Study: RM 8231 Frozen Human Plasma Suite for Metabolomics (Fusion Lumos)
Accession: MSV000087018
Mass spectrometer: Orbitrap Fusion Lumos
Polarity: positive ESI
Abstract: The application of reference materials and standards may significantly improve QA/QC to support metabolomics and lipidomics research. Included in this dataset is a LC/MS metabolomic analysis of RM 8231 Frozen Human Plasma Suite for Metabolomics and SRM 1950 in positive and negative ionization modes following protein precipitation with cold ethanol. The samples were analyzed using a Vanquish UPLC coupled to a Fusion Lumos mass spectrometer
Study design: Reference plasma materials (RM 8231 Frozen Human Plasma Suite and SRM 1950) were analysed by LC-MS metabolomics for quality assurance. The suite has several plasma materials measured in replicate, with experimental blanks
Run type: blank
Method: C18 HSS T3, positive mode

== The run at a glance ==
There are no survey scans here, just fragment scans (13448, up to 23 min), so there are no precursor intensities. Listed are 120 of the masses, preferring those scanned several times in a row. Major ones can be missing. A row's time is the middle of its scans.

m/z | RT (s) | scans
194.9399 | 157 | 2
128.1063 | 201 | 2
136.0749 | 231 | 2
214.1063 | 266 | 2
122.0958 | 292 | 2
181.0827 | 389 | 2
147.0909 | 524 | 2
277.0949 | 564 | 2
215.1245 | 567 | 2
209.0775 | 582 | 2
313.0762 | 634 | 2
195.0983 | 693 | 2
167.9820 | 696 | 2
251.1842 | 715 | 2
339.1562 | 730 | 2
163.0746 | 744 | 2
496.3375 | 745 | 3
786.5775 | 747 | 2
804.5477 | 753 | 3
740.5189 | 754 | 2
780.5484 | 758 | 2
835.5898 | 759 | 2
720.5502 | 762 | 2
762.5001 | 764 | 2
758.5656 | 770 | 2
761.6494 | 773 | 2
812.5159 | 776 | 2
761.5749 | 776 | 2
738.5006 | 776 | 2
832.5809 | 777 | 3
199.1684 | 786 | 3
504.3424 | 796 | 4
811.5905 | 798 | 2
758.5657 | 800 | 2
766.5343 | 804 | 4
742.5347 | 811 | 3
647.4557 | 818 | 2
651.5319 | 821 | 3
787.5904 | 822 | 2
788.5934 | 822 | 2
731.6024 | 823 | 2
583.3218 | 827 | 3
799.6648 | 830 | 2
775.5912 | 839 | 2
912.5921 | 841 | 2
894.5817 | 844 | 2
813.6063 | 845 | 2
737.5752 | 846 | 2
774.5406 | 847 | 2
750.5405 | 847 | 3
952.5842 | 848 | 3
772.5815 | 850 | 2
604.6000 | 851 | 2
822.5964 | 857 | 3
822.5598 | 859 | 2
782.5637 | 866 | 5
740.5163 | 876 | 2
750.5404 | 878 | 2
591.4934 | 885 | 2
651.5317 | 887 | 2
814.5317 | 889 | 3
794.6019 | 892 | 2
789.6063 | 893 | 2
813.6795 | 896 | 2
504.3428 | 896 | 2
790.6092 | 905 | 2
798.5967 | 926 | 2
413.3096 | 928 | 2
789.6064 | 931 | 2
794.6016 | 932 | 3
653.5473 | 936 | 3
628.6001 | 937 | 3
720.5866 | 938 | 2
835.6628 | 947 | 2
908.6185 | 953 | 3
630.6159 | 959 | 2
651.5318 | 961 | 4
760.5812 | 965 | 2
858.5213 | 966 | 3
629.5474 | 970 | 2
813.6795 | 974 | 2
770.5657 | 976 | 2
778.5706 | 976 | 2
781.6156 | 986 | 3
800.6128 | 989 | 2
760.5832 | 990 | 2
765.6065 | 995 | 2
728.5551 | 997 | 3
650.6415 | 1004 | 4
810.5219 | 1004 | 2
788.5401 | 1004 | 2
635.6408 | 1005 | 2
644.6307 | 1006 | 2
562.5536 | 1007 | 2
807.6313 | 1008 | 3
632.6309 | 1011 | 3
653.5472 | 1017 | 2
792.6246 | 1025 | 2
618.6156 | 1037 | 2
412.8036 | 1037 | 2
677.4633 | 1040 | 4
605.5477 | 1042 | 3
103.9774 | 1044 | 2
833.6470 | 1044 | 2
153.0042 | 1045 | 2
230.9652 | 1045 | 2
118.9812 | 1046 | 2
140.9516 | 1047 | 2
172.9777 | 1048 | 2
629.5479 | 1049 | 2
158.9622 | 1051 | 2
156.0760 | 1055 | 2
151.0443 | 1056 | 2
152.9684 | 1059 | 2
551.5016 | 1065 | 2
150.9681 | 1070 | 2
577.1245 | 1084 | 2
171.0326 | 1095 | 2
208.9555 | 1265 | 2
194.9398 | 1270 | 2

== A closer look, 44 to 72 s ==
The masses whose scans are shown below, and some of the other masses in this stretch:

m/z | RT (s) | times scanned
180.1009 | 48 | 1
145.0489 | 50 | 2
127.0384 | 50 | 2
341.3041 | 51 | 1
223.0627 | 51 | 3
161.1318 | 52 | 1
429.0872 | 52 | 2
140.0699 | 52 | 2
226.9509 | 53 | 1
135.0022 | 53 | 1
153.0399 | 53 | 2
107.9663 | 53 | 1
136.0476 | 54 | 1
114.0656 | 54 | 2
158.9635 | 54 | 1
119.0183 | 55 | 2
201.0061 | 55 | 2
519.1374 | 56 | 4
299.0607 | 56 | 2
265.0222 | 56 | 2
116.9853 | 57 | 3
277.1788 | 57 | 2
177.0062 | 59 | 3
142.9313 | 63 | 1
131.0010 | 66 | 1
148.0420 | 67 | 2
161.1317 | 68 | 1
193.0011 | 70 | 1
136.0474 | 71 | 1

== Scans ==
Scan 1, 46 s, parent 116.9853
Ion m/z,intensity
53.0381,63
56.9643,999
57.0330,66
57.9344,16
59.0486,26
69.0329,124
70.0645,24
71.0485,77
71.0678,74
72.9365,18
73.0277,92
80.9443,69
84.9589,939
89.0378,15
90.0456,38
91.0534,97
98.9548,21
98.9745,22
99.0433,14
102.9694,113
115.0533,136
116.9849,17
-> Reads as inorganic or metal-containing ion.

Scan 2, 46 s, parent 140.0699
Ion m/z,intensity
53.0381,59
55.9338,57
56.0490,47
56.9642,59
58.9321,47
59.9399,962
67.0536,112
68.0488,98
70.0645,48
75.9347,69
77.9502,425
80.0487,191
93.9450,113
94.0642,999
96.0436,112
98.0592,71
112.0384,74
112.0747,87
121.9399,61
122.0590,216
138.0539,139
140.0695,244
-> Composition C7H10NO2+; not identified further.

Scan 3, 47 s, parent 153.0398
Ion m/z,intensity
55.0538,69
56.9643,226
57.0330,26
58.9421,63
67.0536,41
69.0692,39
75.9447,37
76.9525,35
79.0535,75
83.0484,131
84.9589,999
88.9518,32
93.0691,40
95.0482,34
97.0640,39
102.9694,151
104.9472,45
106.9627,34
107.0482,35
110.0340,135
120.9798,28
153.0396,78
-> Best ion formula, uncertain: C5H5N4O2+. The call may need more than this one scan. Much of the strong signal is not assigned to this ion.

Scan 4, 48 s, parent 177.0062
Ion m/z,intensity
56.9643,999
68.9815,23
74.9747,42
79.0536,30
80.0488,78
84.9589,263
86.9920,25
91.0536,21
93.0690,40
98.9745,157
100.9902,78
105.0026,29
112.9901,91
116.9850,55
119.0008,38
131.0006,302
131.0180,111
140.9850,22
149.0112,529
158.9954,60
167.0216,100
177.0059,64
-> Reads as metal adduct ion.

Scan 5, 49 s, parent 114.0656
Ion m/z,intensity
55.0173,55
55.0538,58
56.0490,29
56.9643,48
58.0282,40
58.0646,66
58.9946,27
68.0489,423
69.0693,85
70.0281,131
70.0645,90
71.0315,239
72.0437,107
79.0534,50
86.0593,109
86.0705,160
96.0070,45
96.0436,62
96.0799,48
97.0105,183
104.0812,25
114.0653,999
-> Likely formula C4H7N3O ([M+H]+, ion C4H8N3O+).

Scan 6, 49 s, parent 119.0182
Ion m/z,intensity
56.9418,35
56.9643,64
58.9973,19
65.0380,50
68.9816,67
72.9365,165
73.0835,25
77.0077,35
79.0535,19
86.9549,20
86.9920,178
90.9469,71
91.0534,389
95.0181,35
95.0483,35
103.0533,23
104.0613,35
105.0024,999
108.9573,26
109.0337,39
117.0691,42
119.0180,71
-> Probably not a sample metabolite as such: magnesium adduct ion, MgC2H7O4+.

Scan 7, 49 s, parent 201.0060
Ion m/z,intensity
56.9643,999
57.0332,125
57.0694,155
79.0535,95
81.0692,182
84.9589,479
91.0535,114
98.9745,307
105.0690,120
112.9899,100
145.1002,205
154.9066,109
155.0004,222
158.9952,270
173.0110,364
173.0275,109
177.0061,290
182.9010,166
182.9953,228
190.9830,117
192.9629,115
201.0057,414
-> Probably not a sample metabolite as such: calcium adduct ion, CaC6H9O5+.

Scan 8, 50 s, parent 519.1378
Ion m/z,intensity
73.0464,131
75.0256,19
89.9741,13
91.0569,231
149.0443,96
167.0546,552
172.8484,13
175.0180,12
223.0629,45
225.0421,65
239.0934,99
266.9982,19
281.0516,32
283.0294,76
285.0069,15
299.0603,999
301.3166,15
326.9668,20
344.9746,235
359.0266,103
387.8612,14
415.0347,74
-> Reads as siloxane background ion.

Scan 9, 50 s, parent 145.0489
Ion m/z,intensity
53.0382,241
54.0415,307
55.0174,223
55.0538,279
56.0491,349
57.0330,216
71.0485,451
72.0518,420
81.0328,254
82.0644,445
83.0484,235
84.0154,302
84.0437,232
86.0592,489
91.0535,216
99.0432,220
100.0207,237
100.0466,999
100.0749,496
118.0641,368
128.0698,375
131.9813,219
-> Precursor loses CH2O2 to 99.0432, CH2O2 + H2O to 81.0328, C2H2O3 to 71.0485. Fragments with one fitting formula: 99.0432 C5H7O2+, 91.0535 C7H7+, 84.0437 C4H6NO+, 83.0484 C5H7O+, 82.0644 C5H8N+, 81.0328 C5H5O+, 71.0485 C4H7O+, 57.0330 C3H5O+, 55.0538 C4H7+, 55.0174 C3H3O+, 53.0382 C4H5+. Possible markers: 91.0535 (benzyl or tropylium), 84.0437 (glutamate or glutamine fragment).

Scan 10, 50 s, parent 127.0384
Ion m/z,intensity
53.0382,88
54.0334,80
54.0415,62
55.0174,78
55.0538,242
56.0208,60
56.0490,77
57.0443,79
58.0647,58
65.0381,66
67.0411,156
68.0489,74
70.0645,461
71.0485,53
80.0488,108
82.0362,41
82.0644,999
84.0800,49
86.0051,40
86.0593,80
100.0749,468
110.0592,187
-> Fragments with one fitting formula: 71.0485 C4H7O+, 65.0381 C5H5+, 57.0443 C2H5N2+, 55.0538 C4H7+, 55.0174 C3H3O+, 54.0334 C3H4N+, 53.0382 C4H5+.

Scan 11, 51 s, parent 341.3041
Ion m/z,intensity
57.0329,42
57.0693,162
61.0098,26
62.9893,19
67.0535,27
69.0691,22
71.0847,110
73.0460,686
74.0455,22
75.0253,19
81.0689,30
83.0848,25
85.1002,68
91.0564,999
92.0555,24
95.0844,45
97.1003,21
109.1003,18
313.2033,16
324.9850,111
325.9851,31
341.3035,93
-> Composition C21H41O3+; not identified further. A better scan would help confirm this. Much of the strong signal is not assigned to this ion.

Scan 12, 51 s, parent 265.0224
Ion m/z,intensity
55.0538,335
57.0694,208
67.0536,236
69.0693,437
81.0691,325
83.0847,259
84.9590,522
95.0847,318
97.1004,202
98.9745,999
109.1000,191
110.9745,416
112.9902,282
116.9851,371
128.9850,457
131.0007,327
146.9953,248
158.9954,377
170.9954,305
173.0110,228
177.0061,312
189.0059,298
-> Precursor loses C6H12O6 to 84.9590. Fragments with one fitting formula: 57.0694 C4H9+, 55.0538 C4H7+.

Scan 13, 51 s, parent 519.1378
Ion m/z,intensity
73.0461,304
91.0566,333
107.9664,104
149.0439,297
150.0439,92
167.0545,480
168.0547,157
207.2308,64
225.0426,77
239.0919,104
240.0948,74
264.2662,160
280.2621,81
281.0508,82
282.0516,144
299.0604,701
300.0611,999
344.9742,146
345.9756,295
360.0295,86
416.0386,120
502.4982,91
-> Reads as siloxane background ion. A better scan would help confirm this.

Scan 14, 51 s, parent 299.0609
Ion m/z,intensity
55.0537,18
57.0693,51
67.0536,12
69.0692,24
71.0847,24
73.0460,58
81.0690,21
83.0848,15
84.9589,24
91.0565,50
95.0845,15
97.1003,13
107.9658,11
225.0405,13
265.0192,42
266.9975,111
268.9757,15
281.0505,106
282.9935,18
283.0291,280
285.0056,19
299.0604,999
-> Precursor loses H2O to 281.0505. Fragments with one fitting formula: 95.0845 C7H11+, 83.0848 C6H11+, 81.0690 C6H9+, 71.0847 C5H11+, 69.0692 C5H9+, 57.0693 C4H9+, 55.0537 C4H7+.

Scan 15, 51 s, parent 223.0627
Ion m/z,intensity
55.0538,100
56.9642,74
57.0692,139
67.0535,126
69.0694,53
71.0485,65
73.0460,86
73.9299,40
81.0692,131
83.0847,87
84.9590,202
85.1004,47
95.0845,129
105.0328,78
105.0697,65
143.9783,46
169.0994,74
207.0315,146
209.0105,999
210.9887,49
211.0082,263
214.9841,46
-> Fragments with one fitting formula: 105.0697 C8H9+, 95.0845 C7H11+, 83.0847 C6H11+, 81.0692 C6H9+, 71.0485 C4H7O+, 69.0694 C5H9+, 67.0535 C5H7+, 57.0692 C4H9+, 55.0538 C4H7+.

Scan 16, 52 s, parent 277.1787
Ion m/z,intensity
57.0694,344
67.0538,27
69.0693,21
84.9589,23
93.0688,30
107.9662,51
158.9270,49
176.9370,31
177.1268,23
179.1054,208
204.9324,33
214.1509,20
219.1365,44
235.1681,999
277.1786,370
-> Tentatively (2,6-ditert-butyl-4-formylphenyl) acetate, CC(=O)Oc1c(C(C)(C)C)cc(C=O)cc1C(C)(C)C or a related isomer (C17H24O3, [M+H]+).
Chance of each structure for C17H24O3 [M+H]+:
  (2,6-ditert-butyl-4-formylphenyl) acetate, CC(=O)Oc1c(C(C)(C)C)cc(C=O)cc1C(C)(C)C 29%
  (2,4-ditert-butyl-6-formylphenyl) acetate, CC(=O)Oc1c(C=O)cc(C(C)(C)C)cc1C(C)(C)C 5%
  (3,6-ditert-butyl-2-formylphenyl) acetate, CC(=O)Oc1c(C(C)(C)C)ccc(C(C)(C)C)c1C=O 3%
  CC(=O)OC=C1C=C(C(C)(C)C)C(=O)C(C(C)(C)C)=C1 3%
  other 60%
Assigned peaks:
  277.1786 = precursor
  235.1681 = C15H23O2+ (C2H2O lost)
  219.1365 = C14H19O2+ (C3H6O lost)
  179.1054 = C11H15O2+ (C6H10O lost)
  57.0694 = C4H9+

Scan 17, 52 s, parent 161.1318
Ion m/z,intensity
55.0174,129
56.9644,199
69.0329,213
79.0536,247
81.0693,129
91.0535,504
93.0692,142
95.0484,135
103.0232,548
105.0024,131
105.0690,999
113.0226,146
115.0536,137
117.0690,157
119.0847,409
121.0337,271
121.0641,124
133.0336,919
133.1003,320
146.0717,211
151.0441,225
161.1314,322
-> Composition C12H17+; not identified further.

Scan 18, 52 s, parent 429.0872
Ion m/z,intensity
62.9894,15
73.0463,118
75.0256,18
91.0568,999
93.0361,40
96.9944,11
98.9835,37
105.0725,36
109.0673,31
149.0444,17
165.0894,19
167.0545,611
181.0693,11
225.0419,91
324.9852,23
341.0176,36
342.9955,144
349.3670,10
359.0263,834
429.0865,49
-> Reads as siloxane background ion.

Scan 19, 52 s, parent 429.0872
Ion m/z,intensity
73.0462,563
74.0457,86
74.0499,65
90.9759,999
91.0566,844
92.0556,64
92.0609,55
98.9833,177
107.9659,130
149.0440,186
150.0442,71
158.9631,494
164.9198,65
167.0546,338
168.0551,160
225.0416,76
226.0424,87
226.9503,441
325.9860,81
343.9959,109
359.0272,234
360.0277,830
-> Reads as siloxane background ion. A better scan would help confirm this.

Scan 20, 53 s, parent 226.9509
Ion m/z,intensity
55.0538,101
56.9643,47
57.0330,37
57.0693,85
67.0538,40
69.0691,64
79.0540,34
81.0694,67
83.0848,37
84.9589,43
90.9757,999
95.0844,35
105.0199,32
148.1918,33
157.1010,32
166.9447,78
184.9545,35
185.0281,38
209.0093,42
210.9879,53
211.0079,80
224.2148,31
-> Reads as salt cluster ion. A better scan would help confirm this.

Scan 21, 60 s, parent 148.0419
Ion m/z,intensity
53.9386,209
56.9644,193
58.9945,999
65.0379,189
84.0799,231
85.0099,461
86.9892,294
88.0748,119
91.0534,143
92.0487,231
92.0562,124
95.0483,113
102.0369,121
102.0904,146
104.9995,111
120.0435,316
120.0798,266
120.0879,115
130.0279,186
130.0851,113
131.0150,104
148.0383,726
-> Precursor loses NH3 to 131.0150, CH2O2 to 102.0369. Fragments with one fitting formula: 88.0748 C4H10NO+, 84.0799 C5H10N+. Possible markers: 84.0799 (lysine or pipecolate immonium).

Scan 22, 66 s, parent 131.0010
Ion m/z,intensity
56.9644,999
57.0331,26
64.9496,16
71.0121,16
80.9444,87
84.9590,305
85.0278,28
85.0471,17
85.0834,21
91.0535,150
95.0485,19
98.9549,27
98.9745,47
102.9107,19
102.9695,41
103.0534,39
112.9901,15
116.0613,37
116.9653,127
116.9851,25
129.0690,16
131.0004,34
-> Probably not a sample metabolite as such: calcium adduct ion, CaC3H7O3+.

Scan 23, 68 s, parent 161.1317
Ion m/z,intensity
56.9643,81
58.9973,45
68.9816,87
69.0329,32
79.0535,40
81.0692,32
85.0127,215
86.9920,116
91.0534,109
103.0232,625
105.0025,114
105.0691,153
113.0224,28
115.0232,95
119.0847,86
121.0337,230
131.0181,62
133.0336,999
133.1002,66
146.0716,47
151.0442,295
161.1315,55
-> Composition C12H17+; not identified further. A better scan would help confirm this. Much of the strong signal is not assigned to this ion.

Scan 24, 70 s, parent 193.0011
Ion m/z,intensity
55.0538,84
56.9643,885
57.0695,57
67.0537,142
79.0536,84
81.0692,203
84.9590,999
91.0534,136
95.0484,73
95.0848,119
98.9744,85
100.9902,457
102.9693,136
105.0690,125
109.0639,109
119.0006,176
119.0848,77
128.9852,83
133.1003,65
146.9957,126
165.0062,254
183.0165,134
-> Probably not a sample metabolite as such: calcium adduct ion, CaC4H9O6+.

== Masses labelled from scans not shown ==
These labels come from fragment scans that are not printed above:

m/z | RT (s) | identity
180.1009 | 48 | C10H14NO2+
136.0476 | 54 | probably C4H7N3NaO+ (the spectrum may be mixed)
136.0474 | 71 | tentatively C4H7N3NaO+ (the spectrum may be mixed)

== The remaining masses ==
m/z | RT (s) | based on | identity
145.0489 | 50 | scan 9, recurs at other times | unknown (perhaps background, or a peak's tail)
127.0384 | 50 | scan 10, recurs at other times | unknown (perhaps background, or a peak's tail)
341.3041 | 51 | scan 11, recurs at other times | probably C21H41O3+ (the spectrum may be mixed) (perhaps background, or a peak's tail)
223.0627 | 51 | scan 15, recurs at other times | unknown (perhaps background, or a peak's tail)
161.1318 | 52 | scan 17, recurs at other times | probably C12H17+ (perhaps background, or a peak's tail)
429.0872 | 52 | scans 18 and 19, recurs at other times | probably a siloxane background ion (perhaps background, or a peak's tail)
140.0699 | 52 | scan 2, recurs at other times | probably C7H10NO2+ (perhaps background, or a peak's tail)
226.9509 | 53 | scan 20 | probably a salt cluster ion
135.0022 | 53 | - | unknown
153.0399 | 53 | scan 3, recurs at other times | tentatively C5H5N4O2+ (the spectrum may be mixed) (perhaps background, or a peak's tail)
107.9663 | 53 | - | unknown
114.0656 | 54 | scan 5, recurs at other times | probably C4H7N3O [M+H]+ (perhaps background, or a peak's tail)
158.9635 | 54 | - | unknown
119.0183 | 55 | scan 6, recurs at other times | probably a magnesium adduct ion (perhaps background, or a peak's tail)
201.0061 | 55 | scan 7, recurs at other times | probably a calcium adduct ion (perhaps background, or a peak's tail)
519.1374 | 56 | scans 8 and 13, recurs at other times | probably a siloxane background ion (perhaps background, or a peak's tail)
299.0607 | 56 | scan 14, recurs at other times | unknown (perhaps background, or a peak's tail)
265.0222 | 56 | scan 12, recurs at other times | unknown (perhaps background, or a peak's tail)
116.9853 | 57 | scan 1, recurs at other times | probably an inorganic or metal-containing ion (perhaps background, or a peak's tail)
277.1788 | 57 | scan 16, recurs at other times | tentatively (2,6-ditert-butyl-4-formylphenyl) acetate or an isomer, C17H24O3 [M+H]+, usually a lab contaminant (perhaps background, or a peak's tail)
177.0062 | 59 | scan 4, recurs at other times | probably a metal adduct ion (perhaps background, or a peak's tail)
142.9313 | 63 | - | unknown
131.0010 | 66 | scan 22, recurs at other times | probably a calcium adduct ion (perhaps background, or a peak's tail)
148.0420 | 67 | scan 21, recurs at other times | unknown (perhaps background, or a peak's tail)
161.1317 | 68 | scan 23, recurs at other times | probably C12H17+ (the spectrum may be mixed) (perhaps background, or a peak's tail)
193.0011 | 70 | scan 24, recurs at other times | probably a calcium adduct ion (perhaps background, or a peak's tail)